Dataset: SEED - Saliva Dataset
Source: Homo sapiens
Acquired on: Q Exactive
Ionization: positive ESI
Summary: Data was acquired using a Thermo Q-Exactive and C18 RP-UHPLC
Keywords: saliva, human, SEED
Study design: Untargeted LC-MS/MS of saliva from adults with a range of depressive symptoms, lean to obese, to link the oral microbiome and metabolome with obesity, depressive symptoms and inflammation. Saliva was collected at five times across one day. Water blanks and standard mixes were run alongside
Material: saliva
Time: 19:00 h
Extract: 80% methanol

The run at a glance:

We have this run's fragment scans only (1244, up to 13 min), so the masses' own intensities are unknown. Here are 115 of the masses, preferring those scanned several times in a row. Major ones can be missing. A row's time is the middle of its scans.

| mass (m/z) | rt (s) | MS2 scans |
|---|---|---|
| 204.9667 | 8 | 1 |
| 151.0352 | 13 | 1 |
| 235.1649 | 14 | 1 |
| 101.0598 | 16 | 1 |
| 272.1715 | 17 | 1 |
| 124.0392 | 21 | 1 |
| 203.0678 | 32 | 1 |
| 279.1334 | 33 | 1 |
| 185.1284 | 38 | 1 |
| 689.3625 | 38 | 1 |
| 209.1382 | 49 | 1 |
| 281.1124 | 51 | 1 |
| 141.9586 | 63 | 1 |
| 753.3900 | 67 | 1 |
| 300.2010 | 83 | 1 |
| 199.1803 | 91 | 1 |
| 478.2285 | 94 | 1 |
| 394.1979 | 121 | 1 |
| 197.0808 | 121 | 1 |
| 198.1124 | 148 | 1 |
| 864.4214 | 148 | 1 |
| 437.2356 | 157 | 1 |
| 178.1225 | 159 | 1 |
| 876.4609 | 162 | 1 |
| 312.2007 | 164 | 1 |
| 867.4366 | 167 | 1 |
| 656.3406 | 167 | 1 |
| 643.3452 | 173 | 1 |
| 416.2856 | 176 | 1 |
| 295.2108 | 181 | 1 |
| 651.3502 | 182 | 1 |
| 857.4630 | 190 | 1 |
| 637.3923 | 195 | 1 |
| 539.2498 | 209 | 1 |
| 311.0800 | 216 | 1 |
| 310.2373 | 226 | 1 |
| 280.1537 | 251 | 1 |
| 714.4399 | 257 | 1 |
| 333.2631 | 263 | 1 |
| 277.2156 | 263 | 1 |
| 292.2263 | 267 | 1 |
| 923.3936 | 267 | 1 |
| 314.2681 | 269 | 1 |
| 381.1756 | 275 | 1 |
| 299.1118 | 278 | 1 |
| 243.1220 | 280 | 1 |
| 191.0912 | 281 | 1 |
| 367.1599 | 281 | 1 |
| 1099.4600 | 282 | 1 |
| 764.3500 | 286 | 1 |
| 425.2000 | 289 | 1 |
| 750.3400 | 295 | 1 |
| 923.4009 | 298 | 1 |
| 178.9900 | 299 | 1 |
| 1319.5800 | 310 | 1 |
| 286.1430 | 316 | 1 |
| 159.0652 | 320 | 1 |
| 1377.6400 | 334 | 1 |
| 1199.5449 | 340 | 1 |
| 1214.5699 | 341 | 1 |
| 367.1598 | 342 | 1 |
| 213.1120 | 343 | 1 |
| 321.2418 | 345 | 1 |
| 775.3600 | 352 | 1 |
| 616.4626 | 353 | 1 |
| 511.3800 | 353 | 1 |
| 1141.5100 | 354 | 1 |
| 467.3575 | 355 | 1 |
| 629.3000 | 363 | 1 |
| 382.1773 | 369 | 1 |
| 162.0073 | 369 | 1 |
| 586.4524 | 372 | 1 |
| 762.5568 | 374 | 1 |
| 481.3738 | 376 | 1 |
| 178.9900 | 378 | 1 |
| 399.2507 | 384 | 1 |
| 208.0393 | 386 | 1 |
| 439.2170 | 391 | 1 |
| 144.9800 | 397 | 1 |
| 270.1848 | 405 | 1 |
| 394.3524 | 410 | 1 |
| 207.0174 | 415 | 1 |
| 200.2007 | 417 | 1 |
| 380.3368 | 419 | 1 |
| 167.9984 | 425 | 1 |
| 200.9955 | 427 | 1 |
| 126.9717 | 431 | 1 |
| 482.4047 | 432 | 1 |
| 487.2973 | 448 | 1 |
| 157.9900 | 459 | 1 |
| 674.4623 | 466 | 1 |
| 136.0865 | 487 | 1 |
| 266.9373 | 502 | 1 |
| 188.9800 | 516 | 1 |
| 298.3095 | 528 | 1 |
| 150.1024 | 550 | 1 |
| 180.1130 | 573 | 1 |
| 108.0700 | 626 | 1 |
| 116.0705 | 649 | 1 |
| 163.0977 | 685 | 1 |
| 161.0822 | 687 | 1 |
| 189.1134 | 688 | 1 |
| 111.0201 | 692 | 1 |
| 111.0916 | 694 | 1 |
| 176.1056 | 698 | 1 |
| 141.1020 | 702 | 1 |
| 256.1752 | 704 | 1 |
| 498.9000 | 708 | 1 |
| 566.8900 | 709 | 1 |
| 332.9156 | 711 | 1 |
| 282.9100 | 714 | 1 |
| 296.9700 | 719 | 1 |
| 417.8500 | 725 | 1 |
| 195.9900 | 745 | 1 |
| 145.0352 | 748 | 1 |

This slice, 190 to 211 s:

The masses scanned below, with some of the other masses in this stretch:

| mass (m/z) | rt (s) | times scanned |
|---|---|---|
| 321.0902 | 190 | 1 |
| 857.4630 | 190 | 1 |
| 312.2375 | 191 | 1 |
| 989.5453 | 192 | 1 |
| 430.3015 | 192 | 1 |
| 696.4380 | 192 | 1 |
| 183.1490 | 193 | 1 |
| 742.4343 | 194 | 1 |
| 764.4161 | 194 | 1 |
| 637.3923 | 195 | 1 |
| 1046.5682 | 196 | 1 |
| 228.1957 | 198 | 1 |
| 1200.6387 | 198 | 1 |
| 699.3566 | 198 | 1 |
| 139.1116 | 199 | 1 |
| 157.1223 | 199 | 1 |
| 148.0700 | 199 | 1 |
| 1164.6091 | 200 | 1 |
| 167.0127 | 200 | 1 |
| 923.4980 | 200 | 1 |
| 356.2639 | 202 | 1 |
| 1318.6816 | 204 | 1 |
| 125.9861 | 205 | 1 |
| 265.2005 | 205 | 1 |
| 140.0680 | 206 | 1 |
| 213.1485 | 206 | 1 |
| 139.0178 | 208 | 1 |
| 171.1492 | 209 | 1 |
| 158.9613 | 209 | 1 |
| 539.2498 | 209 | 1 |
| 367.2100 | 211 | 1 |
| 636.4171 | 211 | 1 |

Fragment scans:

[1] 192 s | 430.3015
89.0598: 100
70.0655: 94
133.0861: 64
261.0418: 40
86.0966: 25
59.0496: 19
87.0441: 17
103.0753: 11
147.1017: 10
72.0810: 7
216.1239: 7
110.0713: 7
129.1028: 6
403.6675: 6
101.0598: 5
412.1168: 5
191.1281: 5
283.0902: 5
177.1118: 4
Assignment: Peaks explained: 133.0861 C6H13O3+, 89.0598 C4H9O2+. Composition C19H44NO9+; not identified further.

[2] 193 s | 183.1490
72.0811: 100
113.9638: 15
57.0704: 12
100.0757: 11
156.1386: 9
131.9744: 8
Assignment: Assigned product ions: 156.1386 C9H18NO+, 100.0757 C5H10NO+, 72.0811 C4H10N+, 57.0704 C4H9+. Composition C10H19N2O+; not identified further.

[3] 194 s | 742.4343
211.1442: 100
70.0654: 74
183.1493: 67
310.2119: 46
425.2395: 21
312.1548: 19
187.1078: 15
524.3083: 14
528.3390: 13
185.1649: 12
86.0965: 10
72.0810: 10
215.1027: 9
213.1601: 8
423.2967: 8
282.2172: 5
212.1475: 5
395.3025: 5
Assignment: Fragment formulas: 312.1548 C14H22N3O5+, 310.2119 C16H28N3O3+, 211.1442 C11H19N2O2+, 187.1078 C8H15N2O3+, 183.1493 C10H19N2O+, 70.0654 C4H8N+. Ion C34H60N7O11+, likely [M+H]+ of C34H59N7O11; structure open.

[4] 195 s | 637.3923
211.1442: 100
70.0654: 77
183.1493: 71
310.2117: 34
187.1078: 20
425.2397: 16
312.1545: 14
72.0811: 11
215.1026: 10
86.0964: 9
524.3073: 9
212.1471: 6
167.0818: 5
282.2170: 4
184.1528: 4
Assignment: Assigned product ions: 211.1442 C11H19N2O2+, 70.0654 C4H8N+. Ion C31H53N6O8+, likely [M+H]+ of C31H52N6O8; structure open.

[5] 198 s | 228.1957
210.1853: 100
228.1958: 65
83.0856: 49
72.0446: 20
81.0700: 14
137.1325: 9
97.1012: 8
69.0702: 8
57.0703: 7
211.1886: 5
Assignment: Assigned product ions: 210.1853 C13H24NO+, 83.0856 C6H11+. Ion C13H26NO2+, likely [M+H]+ of C13H25NO2; structure open. Likely class: Prenol lipids.

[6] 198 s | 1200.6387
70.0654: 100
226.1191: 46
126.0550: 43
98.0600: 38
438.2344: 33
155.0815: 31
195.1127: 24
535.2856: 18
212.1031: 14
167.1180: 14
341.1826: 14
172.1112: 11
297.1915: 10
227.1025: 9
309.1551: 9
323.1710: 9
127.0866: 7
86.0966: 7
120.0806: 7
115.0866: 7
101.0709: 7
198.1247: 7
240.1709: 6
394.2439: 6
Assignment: Best ion formula, uncertain: C59H86N13O14+.

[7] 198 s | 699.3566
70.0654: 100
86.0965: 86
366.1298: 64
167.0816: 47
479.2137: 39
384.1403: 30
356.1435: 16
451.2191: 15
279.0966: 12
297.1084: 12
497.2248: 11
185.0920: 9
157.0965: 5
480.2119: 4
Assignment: Fragment formulas: 86.0965 C5H12N+, 70.0654 C4H8N+. Ion C31H51N6O12+, likely [M+H]+ of C31H50N6O12; structure open.

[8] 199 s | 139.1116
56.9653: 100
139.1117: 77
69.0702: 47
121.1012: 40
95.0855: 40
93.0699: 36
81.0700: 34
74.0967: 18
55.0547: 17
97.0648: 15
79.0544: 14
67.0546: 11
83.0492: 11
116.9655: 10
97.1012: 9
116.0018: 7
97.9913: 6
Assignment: Neutral losses: H2O to 121.1012, C3H6 to 97.0648, C2H6O to 93.0699, C4H8 to 83.0492. Composition C9H15O+; not identified further.
Chance of each structure: 10% Trans,cis-2,6-Nonadienal, CCC=CCCC=CC=O as [M+H]+; 5% 4-Hydroxynonenal, CCCCCC(O)C=CC=O as [M+H-H2O]+; 3% 2-prop-2-enylcyclohexan-1-one, C=CCC1CCCCC1=O as [M+H]+; 82% not listed

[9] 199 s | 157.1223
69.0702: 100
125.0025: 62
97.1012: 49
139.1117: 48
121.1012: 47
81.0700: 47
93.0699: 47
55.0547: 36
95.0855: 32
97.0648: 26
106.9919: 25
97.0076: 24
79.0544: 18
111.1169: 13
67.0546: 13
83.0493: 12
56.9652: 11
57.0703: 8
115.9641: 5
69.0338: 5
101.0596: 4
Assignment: Neutral losses: H2O to 139.1117, 2 H2O to 121.1012, CH2O2 to 111.1169, C2H4O2 to 97.1012. Assigned ions: 139.1117 C9H15O+, 121.1012 C9H13+, 97.1012 C7H13+, 69.0702 C5H9+. Tentatively Delta-nonalactone, CCCCC1CCCC(=O)O1 or a related isomer (C9H16O2, [M+H]+).
Chance of each structure for C9H16O2 [M+H]+: 28% Delta-nonalactone, CCCCC1CCCC(=O)O1; 14% -Nonanolactone, CCCCCC1CCC(=O)O1; 5% 3-Methyl-4-octanolide, CCCCC1OC(=O)CC1C; 3% 4-Hydroxynonenal, CCCCCC(O)C=CC=O; 50% not listed

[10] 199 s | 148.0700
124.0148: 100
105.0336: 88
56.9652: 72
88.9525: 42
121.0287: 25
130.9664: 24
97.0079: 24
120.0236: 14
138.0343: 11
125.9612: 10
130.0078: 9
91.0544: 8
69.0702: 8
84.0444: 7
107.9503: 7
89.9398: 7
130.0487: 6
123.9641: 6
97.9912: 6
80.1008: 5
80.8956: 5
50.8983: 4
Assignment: Formula: undetermined. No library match.

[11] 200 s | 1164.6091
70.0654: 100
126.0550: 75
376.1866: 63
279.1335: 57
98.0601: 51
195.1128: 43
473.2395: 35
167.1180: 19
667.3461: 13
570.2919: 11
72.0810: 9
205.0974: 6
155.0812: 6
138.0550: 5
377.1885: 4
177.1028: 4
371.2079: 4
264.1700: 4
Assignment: Small ions: 167.1180 C9H15N2O+, 126.0550 C6H8NO2+, 98.0601 C5H8NO+, 72.0810 C4H10N+, 70.0654 C4H8N+. Formula: undetermined. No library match.

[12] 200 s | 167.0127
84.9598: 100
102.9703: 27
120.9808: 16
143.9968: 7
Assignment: Likely inorganic or metal-containing ion.

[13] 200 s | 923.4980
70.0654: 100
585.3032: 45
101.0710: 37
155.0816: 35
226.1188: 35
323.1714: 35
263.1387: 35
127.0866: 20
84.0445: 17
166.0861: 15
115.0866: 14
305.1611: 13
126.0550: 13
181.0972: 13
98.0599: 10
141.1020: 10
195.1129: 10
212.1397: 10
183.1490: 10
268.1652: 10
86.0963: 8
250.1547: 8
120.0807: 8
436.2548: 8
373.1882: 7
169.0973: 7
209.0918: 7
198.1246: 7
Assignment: Ion C45H67N10O11+, likely [M+H]+ of C45H66N10O11; structure open.

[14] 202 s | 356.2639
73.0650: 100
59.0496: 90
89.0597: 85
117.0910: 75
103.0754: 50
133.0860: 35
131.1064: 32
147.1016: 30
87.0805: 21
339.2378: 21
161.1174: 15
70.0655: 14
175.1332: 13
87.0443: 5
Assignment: Assigned product ions: 89.0597 C4H9O2+, 73.0650 C4H9O+, 59.0496 C3H7O+. Ion C16H38NO7+, likely [M+NH4]+ of C16H34O7; structure open.

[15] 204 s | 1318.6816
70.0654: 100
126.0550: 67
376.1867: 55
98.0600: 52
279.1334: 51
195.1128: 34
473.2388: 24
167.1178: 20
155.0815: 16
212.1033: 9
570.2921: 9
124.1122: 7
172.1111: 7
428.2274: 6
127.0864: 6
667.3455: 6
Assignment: Small ions: 155.0815 C7H11N2O2+, 126.0550 C6H8NO2+, 124.1122 C8H14N+, 98.0600 C5H8NO+, 70.0654 C4H8N+. Formula: undetermined. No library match.

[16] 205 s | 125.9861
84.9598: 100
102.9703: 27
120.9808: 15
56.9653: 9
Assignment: Likely calcium adduct ion: CaC3H4NO2+.

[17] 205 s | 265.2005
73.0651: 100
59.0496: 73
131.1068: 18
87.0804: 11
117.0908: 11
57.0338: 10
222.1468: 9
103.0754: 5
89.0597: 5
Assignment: Assigned product ions: 131.1068 C7H15O2+, 117.0908 C6H13O2+, 87.0804 C5H11O+, 73.0651 C4H9O+, 59.0496 C3H7O+, 57.0338 C3H5O+. Ion C13H29O5+, likely [M+H]+ of C13H28O5; structure open. Likely class: Organooxygen compounds.
Chance of each structure for C13H28O5 [M+H]+: 14% 3-[3-[3-(3-methoxypropoxy)propoxy]propoxy]propan-1-ol, COCCCOCCCOCCCOCCCO; 5% CCOCCOCCCOCCCOCCCO (in silico); 81% not listed

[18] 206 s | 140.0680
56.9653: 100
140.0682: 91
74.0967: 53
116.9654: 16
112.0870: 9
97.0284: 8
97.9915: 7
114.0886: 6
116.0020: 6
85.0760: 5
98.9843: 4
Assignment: Best ion formula, uncertain: C5H11NNaO2+. The call may need more than this one scan. Some main peaks are unassigned, so the spectrum may be mixed.

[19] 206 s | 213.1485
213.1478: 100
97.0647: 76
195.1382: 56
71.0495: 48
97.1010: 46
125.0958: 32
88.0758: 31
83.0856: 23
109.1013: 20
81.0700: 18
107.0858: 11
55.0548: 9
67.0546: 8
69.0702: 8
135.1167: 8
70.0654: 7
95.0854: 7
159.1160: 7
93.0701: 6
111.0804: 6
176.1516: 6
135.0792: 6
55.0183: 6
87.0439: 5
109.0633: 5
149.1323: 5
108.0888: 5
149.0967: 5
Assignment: Assigned product ions: 195.1382 C12H19O2+, 125.0958 C8H13O+, 97.1010 C7H13+, 97.0647 C6H9O+, 83.0856 C6H11+, 71.0495 C4H7O+. Composition C12H21O3+; not identified further.

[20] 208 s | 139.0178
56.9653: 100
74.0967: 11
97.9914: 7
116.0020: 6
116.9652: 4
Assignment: Likely inorganic or metal-containing ion.

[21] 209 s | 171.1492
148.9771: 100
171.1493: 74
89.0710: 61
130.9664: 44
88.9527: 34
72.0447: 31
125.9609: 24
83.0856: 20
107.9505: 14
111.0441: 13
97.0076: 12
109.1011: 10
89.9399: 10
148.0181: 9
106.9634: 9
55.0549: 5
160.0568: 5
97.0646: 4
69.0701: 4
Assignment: Fragment formulas: 89.0710 C3H9N2O+, 83.0856 C6H11+, 72.0447 C3H6NO+. Best ion formula, uncertain: C9H19N2O+. Some main peaks are unassigned, so the spectrum may be mixed.

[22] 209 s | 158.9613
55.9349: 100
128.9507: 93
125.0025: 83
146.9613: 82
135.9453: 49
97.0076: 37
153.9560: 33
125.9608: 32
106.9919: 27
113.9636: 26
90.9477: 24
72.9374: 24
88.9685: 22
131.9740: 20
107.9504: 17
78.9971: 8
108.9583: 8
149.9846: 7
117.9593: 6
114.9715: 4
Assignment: Likely salt cluster ion.

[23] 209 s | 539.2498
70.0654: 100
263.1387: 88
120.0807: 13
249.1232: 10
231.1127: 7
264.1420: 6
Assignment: Assigned product ions: 263.1387 C14H19N2O3+, 70.0654 C4H8N+. Composition C28H35N4O7+; not identified further.

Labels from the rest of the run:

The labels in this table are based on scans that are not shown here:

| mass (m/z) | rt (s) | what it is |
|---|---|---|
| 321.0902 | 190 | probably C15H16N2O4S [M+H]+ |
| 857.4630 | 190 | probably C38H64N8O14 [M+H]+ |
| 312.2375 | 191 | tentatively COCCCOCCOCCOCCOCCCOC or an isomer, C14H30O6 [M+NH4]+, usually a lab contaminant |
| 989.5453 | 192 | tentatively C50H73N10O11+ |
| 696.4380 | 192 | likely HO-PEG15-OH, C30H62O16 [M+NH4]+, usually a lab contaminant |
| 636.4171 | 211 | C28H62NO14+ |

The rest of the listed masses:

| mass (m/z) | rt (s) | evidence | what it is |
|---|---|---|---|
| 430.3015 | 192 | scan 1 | C19H44NO9+ |
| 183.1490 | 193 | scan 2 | C10H19N2O+ |
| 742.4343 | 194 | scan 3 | probably C34H59N7O11 [M+H]+ |
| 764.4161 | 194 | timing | probably [M+Na]+ of the molecule that gives 742.4343 (C34H59N7O11) |
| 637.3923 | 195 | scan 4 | probably C31H52N6O8 [M+H]+ |
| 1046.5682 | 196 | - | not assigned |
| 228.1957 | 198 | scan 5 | probably C13H25NO2 [M+H]+ |
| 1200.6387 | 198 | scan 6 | tentatively C59H86N13O14+ |
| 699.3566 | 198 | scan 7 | probably C31H50N6O12 [M+H]+ |
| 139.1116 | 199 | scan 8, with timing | probably [M+H-H2O]+ of the molecule that gives 157.1223 (tentatively Delta-nonalactone or an isomer) |
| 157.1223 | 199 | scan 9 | tentatively Delta-nonalactone or an isomer, C9H16O2 [M+H]+ |
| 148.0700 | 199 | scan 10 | not assigned |
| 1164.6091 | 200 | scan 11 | not assigned |
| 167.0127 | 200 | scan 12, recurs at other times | probably an inorganic or metal-containing ion (perhaps background, or a peak's tail) |
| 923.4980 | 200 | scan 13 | probably C45H66N10O11 [M+H]+ |
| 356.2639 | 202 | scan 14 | probably C16H34O7 [M+NH4]+ |
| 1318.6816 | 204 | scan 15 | not assigned |
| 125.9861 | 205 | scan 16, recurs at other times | probably a calcium adduct ion (perhaps background, or a peak's tail) |
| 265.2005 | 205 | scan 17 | probably C13H28O5 [M+H]+ |
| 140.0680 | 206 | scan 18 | tentatively C5H11NNaO2+ (the spectrum may be mixed) |
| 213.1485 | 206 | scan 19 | C12H21O3+ |
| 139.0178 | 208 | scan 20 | probably an inorganic or metal-containing ion |
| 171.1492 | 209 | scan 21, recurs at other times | tentatively C9H19N2O+ (the spectrum may be mixed) (perhaps background, or a peak's tail) |
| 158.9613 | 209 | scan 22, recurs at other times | probably a salt cluster ion (perhaps background, or a peak's tail) |
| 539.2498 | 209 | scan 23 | C28H35N4O7+ |
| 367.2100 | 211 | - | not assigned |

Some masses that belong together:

- At 194 s, 2 masses probably come from one molecule, C34H59N7O11: 742.4343 [M+H]+ and 764.4161 [M+Na]+.
- At 199 s, 2 masses probably come from one molecule, tentatively Delta-nonalactone or an isomer (C9H16O2): 157.1223 [M+H]+ and 139.1116 [M+H-H2O]+.